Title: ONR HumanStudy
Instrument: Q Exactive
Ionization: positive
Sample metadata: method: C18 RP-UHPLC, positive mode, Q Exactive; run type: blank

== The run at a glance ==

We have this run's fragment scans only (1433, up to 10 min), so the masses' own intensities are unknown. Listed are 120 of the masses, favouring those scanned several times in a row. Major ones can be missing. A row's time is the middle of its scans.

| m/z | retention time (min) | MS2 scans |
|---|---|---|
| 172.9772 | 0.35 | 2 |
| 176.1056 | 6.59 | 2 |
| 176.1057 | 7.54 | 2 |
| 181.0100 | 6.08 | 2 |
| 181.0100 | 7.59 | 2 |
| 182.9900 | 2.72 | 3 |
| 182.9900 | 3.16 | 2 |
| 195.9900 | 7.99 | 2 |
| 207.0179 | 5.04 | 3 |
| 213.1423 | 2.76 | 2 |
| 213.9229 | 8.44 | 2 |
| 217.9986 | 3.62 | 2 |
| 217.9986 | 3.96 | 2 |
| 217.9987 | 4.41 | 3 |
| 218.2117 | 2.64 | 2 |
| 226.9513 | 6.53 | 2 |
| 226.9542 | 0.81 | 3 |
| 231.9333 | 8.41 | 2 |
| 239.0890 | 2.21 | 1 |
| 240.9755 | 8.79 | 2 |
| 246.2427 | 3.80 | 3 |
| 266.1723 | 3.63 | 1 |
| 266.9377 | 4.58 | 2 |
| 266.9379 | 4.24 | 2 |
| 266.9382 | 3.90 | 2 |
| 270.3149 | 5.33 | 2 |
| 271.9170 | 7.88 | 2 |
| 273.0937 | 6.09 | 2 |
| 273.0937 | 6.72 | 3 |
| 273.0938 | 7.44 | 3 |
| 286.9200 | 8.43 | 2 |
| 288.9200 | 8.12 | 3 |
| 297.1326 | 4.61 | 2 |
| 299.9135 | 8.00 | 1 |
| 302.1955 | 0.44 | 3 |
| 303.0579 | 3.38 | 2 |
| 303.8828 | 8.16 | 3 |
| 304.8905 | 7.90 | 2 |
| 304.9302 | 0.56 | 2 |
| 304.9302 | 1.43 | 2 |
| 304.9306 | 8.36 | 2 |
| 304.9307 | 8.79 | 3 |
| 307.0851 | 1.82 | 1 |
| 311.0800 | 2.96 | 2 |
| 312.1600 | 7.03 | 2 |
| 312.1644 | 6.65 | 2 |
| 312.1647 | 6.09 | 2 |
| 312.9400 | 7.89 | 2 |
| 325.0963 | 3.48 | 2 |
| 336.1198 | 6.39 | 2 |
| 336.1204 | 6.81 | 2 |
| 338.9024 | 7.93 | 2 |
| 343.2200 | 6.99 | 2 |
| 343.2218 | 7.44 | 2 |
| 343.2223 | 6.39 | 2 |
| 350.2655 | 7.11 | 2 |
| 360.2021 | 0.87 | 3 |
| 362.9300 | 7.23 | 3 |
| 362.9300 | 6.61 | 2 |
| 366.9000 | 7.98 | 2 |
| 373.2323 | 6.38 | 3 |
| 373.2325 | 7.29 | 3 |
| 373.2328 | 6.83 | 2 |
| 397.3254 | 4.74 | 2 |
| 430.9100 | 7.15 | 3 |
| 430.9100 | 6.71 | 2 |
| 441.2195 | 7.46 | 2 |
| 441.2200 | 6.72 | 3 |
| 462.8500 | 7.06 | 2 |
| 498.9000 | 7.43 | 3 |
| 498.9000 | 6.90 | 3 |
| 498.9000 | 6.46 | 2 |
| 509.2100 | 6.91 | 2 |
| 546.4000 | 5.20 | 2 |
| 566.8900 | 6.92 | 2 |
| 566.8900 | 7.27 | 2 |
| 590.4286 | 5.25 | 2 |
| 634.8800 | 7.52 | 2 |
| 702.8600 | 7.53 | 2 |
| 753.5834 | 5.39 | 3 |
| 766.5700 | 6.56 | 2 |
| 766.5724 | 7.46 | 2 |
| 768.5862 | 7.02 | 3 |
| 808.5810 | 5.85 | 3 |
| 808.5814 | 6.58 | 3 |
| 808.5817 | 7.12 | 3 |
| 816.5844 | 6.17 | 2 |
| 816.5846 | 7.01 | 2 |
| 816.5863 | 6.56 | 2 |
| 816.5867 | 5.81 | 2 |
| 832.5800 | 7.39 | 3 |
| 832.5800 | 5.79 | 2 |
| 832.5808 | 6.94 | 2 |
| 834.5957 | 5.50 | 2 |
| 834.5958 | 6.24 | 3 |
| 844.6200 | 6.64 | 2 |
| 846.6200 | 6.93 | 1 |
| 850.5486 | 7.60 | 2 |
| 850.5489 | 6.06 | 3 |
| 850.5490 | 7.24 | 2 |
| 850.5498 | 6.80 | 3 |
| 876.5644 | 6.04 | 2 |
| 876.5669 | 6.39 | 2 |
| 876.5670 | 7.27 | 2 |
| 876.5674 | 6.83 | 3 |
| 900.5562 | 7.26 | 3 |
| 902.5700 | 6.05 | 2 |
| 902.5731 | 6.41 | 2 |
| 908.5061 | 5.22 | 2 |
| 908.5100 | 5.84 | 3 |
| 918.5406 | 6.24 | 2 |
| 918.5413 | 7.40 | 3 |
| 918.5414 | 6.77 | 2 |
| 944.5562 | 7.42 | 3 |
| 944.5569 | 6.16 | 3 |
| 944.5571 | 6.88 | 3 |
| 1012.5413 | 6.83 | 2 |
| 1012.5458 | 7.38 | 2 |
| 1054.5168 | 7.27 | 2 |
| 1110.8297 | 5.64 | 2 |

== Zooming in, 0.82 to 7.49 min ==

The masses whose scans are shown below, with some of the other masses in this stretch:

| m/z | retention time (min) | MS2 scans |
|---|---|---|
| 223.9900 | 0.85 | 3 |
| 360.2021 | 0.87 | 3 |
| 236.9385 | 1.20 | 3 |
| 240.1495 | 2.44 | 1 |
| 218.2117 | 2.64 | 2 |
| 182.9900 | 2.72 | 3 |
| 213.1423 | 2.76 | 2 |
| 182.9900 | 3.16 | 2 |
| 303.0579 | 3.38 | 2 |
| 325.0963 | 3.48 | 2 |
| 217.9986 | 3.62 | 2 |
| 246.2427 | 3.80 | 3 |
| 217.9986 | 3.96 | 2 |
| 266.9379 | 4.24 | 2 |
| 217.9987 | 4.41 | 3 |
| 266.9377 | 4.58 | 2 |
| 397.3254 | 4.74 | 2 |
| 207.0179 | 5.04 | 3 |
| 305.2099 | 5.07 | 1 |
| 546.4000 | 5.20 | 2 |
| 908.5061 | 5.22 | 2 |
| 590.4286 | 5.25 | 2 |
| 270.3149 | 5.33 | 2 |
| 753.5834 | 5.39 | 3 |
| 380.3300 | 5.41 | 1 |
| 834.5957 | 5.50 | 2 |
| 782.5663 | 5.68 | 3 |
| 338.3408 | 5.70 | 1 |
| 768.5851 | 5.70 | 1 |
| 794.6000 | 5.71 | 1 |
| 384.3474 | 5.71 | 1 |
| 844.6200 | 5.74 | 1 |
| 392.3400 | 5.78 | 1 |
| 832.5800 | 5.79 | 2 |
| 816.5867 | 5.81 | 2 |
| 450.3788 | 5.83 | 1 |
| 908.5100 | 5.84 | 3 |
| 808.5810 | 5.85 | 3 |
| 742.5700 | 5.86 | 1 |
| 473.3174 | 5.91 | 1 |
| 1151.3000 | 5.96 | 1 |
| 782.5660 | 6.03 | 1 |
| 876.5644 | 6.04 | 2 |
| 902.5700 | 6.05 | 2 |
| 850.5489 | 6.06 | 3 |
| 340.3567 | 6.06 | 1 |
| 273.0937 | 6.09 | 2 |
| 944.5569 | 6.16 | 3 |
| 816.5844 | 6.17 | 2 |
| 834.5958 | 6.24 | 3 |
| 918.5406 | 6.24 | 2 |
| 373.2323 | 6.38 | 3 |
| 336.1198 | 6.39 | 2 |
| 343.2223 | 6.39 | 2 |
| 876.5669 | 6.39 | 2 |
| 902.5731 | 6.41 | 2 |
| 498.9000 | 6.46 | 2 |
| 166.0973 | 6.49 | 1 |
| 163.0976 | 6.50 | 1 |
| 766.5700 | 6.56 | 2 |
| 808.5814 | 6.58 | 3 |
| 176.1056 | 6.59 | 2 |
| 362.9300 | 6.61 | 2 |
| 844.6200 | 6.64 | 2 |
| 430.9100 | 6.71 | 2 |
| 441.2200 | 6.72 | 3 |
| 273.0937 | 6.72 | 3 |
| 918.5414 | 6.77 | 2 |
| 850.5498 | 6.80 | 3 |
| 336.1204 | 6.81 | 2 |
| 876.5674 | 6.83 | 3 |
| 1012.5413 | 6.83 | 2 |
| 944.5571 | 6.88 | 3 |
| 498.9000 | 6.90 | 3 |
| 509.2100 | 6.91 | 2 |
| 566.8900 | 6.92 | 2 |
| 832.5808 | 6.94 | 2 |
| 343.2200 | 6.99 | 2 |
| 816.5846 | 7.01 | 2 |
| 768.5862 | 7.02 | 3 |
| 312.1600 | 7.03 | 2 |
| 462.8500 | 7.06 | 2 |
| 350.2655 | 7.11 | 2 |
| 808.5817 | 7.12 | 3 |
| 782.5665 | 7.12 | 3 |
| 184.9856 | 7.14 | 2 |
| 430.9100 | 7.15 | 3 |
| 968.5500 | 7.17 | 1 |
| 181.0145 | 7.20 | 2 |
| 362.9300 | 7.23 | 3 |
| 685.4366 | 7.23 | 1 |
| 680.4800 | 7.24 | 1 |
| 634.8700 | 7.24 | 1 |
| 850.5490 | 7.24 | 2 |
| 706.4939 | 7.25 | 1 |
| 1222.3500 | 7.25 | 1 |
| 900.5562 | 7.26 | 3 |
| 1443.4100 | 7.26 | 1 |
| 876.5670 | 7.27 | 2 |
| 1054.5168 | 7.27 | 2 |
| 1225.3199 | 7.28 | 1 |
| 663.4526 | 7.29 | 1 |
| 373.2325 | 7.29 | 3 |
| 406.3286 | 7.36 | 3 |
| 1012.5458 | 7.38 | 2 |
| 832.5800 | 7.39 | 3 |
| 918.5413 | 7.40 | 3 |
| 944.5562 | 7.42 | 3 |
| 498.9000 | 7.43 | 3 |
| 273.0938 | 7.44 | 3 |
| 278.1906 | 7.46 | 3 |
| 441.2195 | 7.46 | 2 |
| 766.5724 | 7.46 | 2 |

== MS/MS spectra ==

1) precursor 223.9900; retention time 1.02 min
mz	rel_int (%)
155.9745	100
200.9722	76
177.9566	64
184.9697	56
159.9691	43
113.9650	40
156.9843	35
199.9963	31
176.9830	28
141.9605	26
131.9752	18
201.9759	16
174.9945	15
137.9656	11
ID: Likely inorganic or metal-containing ion. (p = 0.80)

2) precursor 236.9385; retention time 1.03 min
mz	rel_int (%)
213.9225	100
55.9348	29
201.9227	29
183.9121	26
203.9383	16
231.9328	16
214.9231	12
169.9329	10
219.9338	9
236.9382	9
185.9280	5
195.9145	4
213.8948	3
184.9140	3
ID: Likely inorganic or metal-containing ion. (p = 0.80)

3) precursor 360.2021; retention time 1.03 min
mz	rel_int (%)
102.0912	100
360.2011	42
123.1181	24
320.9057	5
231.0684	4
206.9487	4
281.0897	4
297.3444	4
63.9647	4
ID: Best ion formula, uncertain: C17H30NO7+. (p = 0.81).
Assigned peaks:
  m/z 102.0912 C5H12NO+
  m/z 123.1181 C9H15+
  m/z 360.2011 C17H30NO7+ (precursor)

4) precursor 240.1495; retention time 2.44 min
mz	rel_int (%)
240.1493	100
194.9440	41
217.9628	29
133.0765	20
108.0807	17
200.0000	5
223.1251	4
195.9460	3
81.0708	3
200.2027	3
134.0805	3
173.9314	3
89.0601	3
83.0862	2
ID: Composition C15H18N3+; not identified further.

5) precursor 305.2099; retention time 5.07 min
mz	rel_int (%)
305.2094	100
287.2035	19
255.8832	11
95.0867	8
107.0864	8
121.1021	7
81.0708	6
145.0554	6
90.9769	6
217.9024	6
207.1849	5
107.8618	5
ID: Best ion formula, uncertain: C19H29O3+.

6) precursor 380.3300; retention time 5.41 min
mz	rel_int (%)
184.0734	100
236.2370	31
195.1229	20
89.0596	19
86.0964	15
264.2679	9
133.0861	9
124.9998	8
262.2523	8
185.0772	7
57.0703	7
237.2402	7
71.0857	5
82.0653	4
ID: No annotation.

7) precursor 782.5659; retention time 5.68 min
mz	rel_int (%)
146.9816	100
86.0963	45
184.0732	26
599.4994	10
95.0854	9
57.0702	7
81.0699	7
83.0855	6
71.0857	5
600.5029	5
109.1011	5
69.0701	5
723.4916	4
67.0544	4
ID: Best ion formula, uncertain: C42H82NNaO8P+. (p = 0.64).
Assigned peaks:
  m/z 57.0702 C4H9+
  m/z 67.0544 C5H7+
  m/z 69.0701 C5H9+
  m/z 71.0857 C5H11+
  m/z 81.0699 C6H9+
  m/z 83.0855 C6H11+
  m/z 86.0963 C5H12N+
  m/z 95.0854 C7H11+
  m/z 109.1011 C8H13+
  m/z 146.9816 C2H5NaO4P+
  m/z 723.4916 C39H73NaO8P+ loss of C3H9N

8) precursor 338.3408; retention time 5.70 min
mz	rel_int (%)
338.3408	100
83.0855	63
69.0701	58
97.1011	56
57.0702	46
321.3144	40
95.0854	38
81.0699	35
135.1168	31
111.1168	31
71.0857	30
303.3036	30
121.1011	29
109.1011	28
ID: Composition C22H44NO+; not identified further. (p = 1.00).
Assigned peaks:
  m/z 57.0702 C4H9+
  m/z 69.0701 C5H9+
  m/z 71.0857 C5H11+
  m/z 81.0699 C6H9+
  m/z 83.0855 C6H11+
  m/z 95.0854 C7H11+
  m/z 97.1011 C7H13+
  m/z 109.1011 C8H13+
  m/z 111.1168 C8H15+
  m/z 121.1011 C9H13+
  m/z 135.1168 C10H15+
  m/z 303.3036 C22H39+ loss of H2O + NH3
  m/z 321.3144 C22H41O+ loss of NH3
  m/z 338.3408 C22H44NO+ (precursor)

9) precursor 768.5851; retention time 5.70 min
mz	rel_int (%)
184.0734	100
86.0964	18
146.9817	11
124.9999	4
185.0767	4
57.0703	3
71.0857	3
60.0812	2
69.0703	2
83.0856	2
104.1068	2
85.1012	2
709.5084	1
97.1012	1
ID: Composition C44H83NO7P+; not identified further. (p = 0.96). Likely class: Glycerophospholipids.
Assigned peaks:
  m/z 86.0964 C5H12N+
  m/z 124.9999 C2H6O4P+
  m/z 184.0734 C5H15NO4P+

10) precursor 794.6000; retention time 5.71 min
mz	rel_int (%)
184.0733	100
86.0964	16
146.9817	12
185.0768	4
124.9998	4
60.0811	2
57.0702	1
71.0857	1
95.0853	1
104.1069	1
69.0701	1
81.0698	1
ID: Likely formula C46H84NO7P ([M+H]+, ion C46H85NO7P+). (p = 0.96).
Assigned peaks:
  m/z 86.0964 C5H12N+
  m/z 184.0733 C5H15NO4P+

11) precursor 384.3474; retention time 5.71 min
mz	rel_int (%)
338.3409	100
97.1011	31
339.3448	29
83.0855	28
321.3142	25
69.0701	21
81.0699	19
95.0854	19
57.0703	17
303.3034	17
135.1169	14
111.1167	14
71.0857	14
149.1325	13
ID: Likely formula C23H45NO3 ([M+H]+, ion C23H46NO3+). (p = 0.99).
Assigned peaks:
  m/z 57.0703 C4H9+
  m/z 69.0701 C5H9+
  m/z 71.0857 C5H11+
  m/z 81.0699 C6H9+
  m/z 83.0855 C6H11+
  m/z 95.0854 C7H11+
  m/z 97.1011 C7H13+
  m/z 111.1167 C8H15+
  m/z 135.1169 C10H15+
  m/z 149.1325 C11H17+
  m/z 303.3034 C22H39+
  m/z 321.3142 C22H41O+ loss of CH5NO2
  m/z 338.3409 C22H44NO+ loss of CH2O2

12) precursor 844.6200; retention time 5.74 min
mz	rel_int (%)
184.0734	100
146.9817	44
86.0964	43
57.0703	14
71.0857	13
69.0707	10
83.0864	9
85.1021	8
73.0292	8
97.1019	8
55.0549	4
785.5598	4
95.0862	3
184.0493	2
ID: Composition C48H88NNaO7P+; not identified further. This ion alone may not settle the call. (p = 0.91).
Assigned peaks:
  m/z 55.0549 C4H7+
  m/z 57.0703 C4H9+
  m/z 69.0707 C5H9+
  m/z 71.0857 C5H11+
  m/z 73.0292 C3H5O2+
  m/z 83.0864 C6H11+
  m/z 85.1021 C6H13+
  m/z 86.0964 C5H12N+
  m/z 97.1019 C7H13+
  m/z 146.9817 C2H5NaO4P+

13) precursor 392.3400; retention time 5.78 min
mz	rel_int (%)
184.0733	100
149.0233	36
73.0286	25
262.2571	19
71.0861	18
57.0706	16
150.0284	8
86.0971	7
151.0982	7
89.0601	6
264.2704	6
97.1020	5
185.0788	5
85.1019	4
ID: Unknown.

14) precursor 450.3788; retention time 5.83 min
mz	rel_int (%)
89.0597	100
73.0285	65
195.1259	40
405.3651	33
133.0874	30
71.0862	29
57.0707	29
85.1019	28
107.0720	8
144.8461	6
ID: Composition C24H52NO6+; not identified further. (p = 1.00). Likely class: Carboxylic acids and derivatives.
Assigned peaks:
  m/z 57.0707 C4H9+
  m/z 71.0862 C5H11+
  m/z 73.0285 C3H5O2+
  m/z 85.1019 C6H13+

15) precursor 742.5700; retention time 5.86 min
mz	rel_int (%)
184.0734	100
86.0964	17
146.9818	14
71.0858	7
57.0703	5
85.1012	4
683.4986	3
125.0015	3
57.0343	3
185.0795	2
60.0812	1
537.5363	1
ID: Likely formula C42H80NO7P ([M+H]+, ion C42H81NO7P+). (p = 0.98).
Assigned peaks:
  m/z 57.0703 C4H9+
  m/z 71.0858 C5H11+
  m/z 86.0964 C5H12N+
  m/z 184.0734 C5H15NO4P+

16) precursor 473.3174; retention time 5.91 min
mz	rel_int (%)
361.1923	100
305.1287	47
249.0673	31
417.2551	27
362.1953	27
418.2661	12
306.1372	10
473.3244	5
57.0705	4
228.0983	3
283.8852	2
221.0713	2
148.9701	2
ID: Likely formula C29H45O3P ([M+H]+, ion C29H46O3P+). (p = 0.94). Likely class: Benzene and substituted derivatives.
Assigned peaks:
  m/z 57.0705 C4H9+
  m/z 249.0673 C13H14O3P+
  m/z 305.1287 C17H22O3P+
  m/z 361.1923 C21H30O3P+
  m/z 417.2551 C25H38O3P+ loss of C4H8
Structure candidates for C29H45O3P [M+H]+, most likely first:
  CC(C)(C)c1ccc(OP(C)(=O)Oc2ccc(C(C)(C)C)cc2C(C)(C)C)c(C(C)(C)C)c1: 0.25
  bis(2,4-ditert-butylphenyl) methyl phosphite, COP(Oc1ccc(C(C)(C)C)cc1C(C)(C)C)Oc1ccc(C(C)(C)C)cc1C(C)(C)C: 0.14
  Cc1cc(C(C)(C)C)c(OP(O)Oc2ccc(C(C)(C)C)cc2C(C)(C)C)c(C(C)(C)C)c1: 0.11
  other: 0.50

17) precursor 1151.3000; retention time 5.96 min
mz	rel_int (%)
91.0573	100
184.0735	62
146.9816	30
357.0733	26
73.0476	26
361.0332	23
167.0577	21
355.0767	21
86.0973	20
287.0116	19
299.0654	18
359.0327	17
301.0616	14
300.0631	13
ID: Not annotated.

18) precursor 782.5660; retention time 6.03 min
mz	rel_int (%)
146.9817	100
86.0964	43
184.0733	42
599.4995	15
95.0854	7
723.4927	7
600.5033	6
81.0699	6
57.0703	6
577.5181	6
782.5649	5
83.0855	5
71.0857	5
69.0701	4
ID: Best ion formula, uncertain: C42H82NNaO8P+. (p = 0.64). Likely class: Glycerophospholipids.
Assigned peaks:
  m/z 57.0703 C4H9+
  m/z 71.0857 C5H11+
  m/z 81.0699 C6H9+
  m/z 83.0855 C6H11+
  m/z 86.0964 C5H12N+
  m/z 95.0854 C7H11+
  m/z 146.9817 C2H5NaO4P+
  m/z 723.4927 C39H73NaO8P+ loss of C3H9N
  m/z 782.5649 C42H82NNaO8P+ (precursor)

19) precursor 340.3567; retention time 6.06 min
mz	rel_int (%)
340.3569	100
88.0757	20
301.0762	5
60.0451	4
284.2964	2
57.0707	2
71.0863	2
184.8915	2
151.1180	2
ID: Likely formula C22H45NO ([M+H]+, ion C22H46NO+). (p = 0.93).
Assigned peaks:
  m/z 57.0707 C4H9+
  m/z 60.0451 C2H6NO+
  m/z 71.0863 C5H11+
  m/z 88.0757 C4H10NO+
  m/z 284.2964 C18H38NO+ loss of C4H8
  m/z 340.3569 C22H46NO+ (precursor)
Structure candidates for C22H45NO [M+H]+, most likely first:
  N-octadecylbutanamide, CCCCCCCCCCCCCCCCCCNC(=O)CCC: 0.47
  2-methyl-N-octadecylpropanamide, CCCCCCCCCCCCCCCCCCNC(=O)C(C)C: 0.04
  other: 0.49

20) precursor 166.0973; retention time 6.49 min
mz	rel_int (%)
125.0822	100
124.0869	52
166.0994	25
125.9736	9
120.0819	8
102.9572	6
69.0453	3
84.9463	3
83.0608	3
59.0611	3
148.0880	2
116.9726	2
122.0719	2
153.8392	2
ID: Likely formula C8H11N3O ([M+H]+, ion C8H12N3O+). (p = 0.85).
Assigned peaks:
  m/z 124.0869 C6H10N3+ loss of C2H2O
Structure candidates for C8H11N3O [M+H]+, most likely first:
  N-(2,5-dimethylpyrimidin-4-yl)acetamide, CC(=O)Nc1nc(C)ncc1C (in silico): 0.09
  CC(=O)Nc1cnc(C)nc1C (in silico): 0.04
  CC(=O)Nc1nc(C)cnc1C (in silico): 0.04
  other: 0.83

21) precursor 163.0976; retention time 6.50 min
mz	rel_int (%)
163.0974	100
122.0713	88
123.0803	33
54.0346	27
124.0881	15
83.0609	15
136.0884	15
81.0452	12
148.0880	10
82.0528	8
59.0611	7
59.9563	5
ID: Composition C8H11N4+; not identified further. (p = 1.00).
Assigned peaks:
  m/z 54.0346 C3H4N+
  m/z 59.0611 C2H7N2+
  m/z 81.0452 C4H5N2+ loss of C4H6N2
  m/z 83.0609 C4H7N2+ loss of C4H4N2
  m/z 122.0713 C6H8N3+ loss of C2H3N
  m/z 124.0881 C6H10N3+ loss of C2HN
  m/z 163.0974 C8H11N4+ (precursor)

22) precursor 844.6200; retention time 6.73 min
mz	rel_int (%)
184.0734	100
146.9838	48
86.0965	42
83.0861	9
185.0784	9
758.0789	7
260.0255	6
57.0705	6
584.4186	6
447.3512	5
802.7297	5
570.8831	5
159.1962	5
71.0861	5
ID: Composition C48H88NNaO7P+; not identified further. This ion alone may not settle the call. (p = 0.93).
Assigned peaks:
  m/z 57.0705 C4H9+
  m/z 71.0861 C5H11+
  m/z 83.0861 C6H11+
  m/z 86.0965 C5H12N+
  m/z 146.9838 C4H4O4P+
  m/z 584.4186 C34H60NNaO3P+

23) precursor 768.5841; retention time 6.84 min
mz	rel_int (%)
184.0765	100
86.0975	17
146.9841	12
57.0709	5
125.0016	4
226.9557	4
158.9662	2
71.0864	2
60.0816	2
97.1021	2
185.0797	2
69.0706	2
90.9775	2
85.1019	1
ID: Composition C44H83NO7P+; not identified further. (p = 0.96).
Assigned peaks:
  m/z 57.0709 C4H9+
  m/z 86.0975 C5H12N+
  m/z 146.9841 C4H4O4P+
  m/z 184.0765 C12H10NO+

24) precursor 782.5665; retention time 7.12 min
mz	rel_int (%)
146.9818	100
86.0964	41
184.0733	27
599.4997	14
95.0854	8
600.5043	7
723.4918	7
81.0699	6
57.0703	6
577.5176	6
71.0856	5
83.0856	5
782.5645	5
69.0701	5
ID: Lipid PC 34:1 (C42H82NO8P, [M+Na]+); chains and positions are not fixed. (p = 0.93).
Assigned peaks:
  m/z 57.0703 C4H9+
  m/z 69.0701 C5H9+
  m/z 71.0856 C5H11+
  m/z 81.0699 C6H9+
  m/z 83.0856 C6H11+
  m/z 86.0964 C5H12N+
  m/z 95.0854 C7H11+
  m/z 146.9818 C2H5NaO4P+
  m/z 723.4918 C39H73NaO8P+ loss of C3H9N
  m/z 782.5645 C42H82NNaO8P+ (precursor)

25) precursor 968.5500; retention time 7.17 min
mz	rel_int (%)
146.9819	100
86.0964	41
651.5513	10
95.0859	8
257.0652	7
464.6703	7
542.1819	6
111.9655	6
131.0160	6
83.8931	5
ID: Unassigned.

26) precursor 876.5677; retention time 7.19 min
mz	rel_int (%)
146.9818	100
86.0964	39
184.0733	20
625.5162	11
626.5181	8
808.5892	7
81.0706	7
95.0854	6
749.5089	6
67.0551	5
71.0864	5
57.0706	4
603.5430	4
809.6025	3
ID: Unassigned.

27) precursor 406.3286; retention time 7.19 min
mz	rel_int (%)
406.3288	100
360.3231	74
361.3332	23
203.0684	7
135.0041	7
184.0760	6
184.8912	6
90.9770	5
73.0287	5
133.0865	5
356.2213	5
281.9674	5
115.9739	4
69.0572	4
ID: [M+H]+ of C25H43NO3; a weak lead is 2-(hexadecylamino)-3-(4-hydroxyphenyl)propanoic acid, CCCCCCCCCCCCCCCCNC(Cc1ccc(O)cc1)C(=O)O or something close to it. This scan alone may not settle the call. (p = 0.51).
Assigned peaks:
  m/z 73.0287 C3H5O2+
  m/z 360.3231 C24H42NO+ loss of CH2O2
  m/z 406.3288 C25H44NO3+ (precursor)

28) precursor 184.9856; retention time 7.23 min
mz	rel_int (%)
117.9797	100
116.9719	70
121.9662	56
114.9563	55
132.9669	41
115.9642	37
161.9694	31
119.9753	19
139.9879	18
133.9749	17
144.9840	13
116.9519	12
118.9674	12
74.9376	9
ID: Likely inorganic or metal-containing ion. (p = 0.80)

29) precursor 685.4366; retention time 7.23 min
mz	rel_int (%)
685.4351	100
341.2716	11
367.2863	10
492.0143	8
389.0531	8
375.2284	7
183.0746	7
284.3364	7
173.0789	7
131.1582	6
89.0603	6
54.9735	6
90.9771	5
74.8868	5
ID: Composition C42H63NaO4P+; not identified further. This ion alone may not settle the call.

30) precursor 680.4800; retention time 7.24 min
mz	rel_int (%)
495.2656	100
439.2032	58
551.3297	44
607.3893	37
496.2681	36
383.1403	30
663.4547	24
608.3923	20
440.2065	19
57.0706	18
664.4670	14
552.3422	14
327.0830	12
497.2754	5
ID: Likely Tris(2,4-di-tert-butylphenyl)phosphate, CC(C)(C)c1ccc(OP(=O)(Oc2ccc(C(C)(C)C)cc2C(C)(C)C)Oc2ccc(C(C)(C)C)cc2C(C)(C)C)c(C(C)(C)C)c1 (C42H63O4P, [M+NH4]+). (p = 0.84).
Assigned peaks:
  m/z 57.0706 C4H9+ (*C(C)(C)C)
  m/z 383.1403 C22H24O4P+
  m/z 439.2032 C26H32O4P+
  m/z 495.2656 C30H40O4P+
  m/z 551.3297 C34H48O4P+
  m/z 607.3893 C38H56O4P+ loss of C4H11N
  m/z 663.4547 C42H64O4P+ loss of NH3
Structure candidates for C42H63O4P [M+NH4]+, most likely first:
  Tris(2,4-di-tert-butylphenyl)phosphate, CC(C)(C)c1ccc(OP(=O)(Oc2ccc(C(C)(C)C)cc2C(C)(C)C)Oc2ccc(C(C)(C)C)cc2C(C)(C)C)c(C(C)(C)C)c1: 0.84
  other: 0.16

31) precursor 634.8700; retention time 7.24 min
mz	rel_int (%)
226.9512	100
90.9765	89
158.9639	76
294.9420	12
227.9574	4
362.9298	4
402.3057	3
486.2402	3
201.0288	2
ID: Likely inorganic or metal-containing ion. (p = 0.80)

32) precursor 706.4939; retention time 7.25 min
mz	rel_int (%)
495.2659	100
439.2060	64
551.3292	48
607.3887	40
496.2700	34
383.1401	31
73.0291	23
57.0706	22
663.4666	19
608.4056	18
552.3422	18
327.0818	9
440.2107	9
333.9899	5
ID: No annotation.

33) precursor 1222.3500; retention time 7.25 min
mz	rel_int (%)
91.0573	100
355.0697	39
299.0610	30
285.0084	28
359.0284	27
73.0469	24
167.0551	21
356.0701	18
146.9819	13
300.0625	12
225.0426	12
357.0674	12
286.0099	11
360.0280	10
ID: Likely siloxane background ion. (p = 0.95)

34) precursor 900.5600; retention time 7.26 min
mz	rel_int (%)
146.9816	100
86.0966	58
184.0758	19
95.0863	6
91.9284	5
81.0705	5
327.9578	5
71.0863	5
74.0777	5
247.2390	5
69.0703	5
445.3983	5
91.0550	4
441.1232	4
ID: Not annotated.

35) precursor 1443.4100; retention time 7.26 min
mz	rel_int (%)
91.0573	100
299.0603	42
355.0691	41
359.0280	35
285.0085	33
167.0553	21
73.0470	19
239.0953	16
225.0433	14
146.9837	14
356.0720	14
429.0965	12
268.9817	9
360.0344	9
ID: Likely siloxane background ion. (p = 0.95)

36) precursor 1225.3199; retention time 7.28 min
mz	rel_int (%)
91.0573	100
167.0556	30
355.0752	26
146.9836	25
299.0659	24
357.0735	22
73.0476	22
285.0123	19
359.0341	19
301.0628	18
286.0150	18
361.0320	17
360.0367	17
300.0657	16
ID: No confident match or formula.

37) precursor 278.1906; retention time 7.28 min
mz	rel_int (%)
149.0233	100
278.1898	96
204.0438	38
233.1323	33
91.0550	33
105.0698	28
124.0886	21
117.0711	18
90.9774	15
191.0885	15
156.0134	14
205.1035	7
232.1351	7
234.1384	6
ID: Composition C20H24N+; not identified further.

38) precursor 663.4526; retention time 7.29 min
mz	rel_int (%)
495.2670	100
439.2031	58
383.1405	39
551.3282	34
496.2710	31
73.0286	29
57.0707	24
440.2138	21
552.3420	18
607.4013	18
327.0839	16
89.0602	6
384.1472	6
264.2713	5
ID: Elutes with scan 30, and together they fit one molecule, C42H63O4P, as [M+NH4]+ there and [M+H]+ here. That would make the ion C42H64O4P+.
Assigned peaks:
  m/z 57.0707 C4H9+
  m/z 383.1405 C22H24O4P+
  m/z 439.2031 C26H32O4P+
  m/z 495.2670 C30H40O4P+
  m/z 551.3282 C34H48O4P+

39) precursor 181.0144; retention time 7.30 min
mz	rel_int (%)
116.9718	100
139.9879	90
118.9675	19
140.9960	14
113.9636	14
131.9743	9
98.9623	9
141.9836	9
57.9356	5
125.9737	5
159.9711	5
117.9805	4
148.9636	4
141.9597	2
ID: Likely inorganic or metal-containing ion. (p = 0.80)

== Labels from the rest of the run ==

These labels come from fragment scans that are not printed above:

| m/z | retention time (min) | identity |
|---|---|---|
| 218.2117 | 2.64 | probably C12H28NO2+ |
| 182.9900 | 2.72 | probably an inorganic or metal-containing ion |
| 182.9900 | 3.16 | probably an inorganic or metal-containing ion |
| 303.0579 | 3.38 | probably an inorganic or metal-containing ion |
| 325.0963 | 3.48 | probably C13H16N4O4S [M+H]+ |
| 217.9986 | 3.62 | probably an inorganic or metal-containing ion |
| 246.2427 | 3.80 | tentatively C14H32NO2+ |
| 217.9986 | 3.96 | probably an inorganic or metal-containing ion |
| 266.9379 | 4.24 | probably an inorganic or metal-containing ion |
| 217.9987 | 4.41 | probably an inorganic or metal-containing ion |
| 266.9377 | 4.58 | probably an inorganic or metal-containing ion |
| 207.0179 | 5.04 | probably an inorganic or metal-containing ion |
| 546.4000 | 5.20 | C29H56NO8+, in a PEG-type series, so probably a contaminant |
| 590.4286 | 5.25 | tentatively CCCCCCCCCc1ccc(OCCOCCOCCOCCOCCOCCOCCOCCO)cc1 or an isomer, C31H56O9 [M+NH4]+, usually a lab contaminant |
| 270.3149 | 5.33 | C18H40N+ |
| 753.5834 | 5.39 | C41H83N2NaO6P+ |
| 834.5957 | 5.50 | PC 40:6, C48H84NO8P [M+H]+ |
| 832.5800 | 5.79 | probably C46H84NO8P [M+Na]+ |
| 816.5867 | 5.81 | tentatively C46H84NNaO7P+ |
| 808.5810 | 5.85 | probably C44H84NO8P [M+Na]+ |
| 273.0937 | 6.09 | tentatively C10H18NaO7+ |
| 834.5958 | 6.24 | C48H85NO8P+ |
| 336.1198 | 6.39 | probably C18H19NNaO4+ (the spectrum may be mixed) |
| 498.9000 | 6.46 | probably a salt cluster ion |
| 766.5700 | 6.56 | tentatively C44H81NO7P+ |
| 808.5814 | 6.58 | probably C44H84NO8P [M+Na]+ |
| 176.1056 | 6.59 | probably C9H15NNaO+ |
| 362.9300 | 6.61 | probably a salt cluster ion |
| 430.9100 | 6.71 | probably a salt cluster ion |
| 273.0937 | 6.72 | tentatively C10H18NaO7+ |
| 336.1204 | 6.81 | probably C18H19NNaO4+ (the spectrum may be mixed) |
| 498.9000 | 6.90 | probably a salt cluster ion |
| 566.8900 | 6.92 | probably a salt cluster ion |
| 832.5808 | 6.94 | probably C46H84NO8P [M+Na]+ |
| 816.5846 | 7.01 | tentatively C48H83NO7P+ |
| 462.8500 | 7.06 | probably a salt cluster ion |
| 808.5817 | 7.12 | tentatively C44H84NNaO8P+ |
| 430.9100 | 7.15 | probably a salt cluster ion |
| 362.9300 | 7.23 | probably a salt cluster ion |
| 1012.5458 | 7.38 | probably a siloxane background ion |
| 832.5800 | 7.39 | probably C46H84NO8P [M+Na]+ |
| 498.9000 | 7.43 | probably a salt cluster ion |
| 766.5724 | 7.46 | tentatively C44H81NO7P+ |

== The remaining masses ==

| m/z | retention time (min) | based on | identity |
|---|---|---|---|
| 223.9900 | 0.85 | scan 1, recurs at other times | probably an inorganic or metal-containing ion (perhaps background, or a peak's tail) |
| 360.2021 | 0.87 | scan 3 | tentatively C17H30NO7+ |
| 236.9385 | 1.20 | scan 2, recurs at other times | probably an inorganic or metal-containing ion (perhaps background, or a peak's tail) |
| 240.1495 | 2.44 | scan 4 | probably C15H18N3+ |
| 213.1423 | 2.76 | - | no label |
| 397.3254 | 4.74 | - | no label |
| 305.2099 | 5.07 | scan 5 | tentatively C19H29O3+ |
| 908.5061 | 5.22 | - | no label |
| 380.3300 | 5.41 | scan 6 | no label |
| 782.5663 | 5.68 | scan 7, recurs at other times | tentatively C42H82NNaO8P+ (perhaps background, or a peak's tail) |
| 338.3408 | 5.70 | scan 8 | C22H44NO+ |
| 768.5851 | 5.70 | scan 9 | C44H83NO7P+ |
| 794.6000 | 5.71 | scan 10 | probably C46H84NO7P [M+H]+ |
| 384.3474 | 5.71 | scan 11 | probably C23H45NO3 [M+H]+ |
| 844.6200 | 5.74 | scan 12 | probably C48H88NNaO7P+ |
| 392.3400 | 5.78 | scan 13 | no label |
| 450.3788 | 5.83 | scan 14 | C24H52NO6+ |
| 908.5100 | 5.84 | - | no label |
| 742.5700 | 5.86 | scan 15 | probably C42H80NO7P [M+H]+ |
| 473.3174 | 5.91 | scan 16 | probably C29H45O3P [M+H]+ |
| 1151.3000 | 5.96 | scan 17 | no label |
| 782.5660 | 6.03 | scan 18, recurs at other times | tentatively C42H82NNaO8P+ (perhaps background, or a peak's tail) |
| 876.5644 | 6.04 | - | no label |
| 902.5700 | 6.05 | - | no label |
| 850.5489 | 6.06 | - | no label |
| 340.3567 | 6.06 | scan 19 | probably C22H45NO [M+H]+ |
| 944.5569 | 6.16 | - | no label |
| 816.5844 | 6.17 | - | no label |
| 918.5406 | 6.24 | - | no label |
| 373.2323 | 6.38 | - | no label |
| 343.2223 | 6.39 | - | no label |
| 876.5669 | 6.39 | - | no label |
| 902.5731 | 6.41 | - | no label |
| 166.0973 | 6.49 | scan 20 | probably C8H11N3O [M+H]+ |
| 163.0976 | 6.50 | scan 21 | C8H11N4+ |
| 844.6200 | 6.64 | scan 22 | probably C48H88NNaO7P+ |
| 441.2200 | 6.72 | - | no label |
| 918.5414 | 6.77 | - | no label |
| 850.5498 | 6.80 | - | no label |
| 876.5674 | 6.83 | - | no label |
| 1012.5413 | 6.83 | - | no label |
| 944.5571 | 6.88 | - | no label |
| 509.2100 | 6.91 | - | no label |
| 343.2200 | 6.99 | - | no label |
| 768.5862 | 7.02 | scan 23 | C44H83NO7P+ |
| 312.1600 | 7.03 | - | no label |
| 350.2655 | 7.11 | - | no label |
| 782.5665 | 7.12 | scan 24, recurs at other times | PC 34:1, C42H82NO8P [M+Na]+ (perhaps background, or a peak's tail) |
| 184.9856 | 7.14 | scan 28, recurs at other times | probably an inorganic or metal-containing ion (perhaps background, or a peak's tail) |
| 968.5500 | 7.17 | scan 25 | no label |
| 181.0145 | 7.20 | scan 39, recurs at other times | probably an inorganic or metal-containing ion (perhaps background, or a peak's tail) |
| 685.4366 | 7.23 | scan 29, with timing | probably [M+Na]+ of the molecule that gives 680.4800 (likely Tris(2,4-di-tert-butylphenyl)phosphate), usually a lab contaminant |
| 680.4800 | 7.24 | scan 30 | likely Tris(2,4-di-tert-butylphenyl)phosphate, C42H63O4P [M+NH4]+, usually a lab contaminant |
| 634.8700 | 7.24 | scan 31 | probably an inorganic or metal-containing ion |
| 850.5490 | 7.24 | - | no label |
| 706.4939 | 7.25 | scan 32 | no label |
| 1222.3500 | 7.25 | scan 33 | probably a siloxane background ion |
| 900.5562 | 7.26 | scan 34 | no label |
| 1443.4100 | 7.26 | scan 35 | probably a siloxane background ion |
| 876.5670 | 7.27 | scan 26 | no label |
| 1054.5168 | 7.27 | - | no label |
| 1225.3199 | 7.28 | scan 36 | no label |
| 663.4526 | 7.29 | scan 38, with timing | probably [M+H]+ of the molecule that gives 680.4800 (likely Tris(2,4-di-tert-butylphenyl)phosphate), usually a lab contaminant |
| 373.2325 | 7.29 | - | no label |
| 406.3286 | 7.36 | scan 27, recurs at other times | tentatively 2-(hexadecylamino)-3-(4-hydroxyphenyl)propanoic acid or an isomer, C25H43NO3 [M+H]+ (perhaps background, or a peak's tail) |
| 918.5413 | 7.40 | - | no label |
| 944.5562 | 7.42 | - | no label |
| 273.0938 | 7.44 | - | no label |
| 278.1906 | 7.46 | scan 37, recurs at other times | probably C20H24N+ (perhaps background, or a peak's tail) |
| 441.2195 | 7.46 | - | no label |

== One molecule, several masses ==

- At 7.24 min, 3 masses probably come from one molecule, likely Tris(2,4-di-tert-butylphenyl)phosphate (C42H63O4P), usually a lab contaminant: 680.4800 [M+NH4]+, 663.4526 [M+H]+ and 685.4366 [M+Na]+.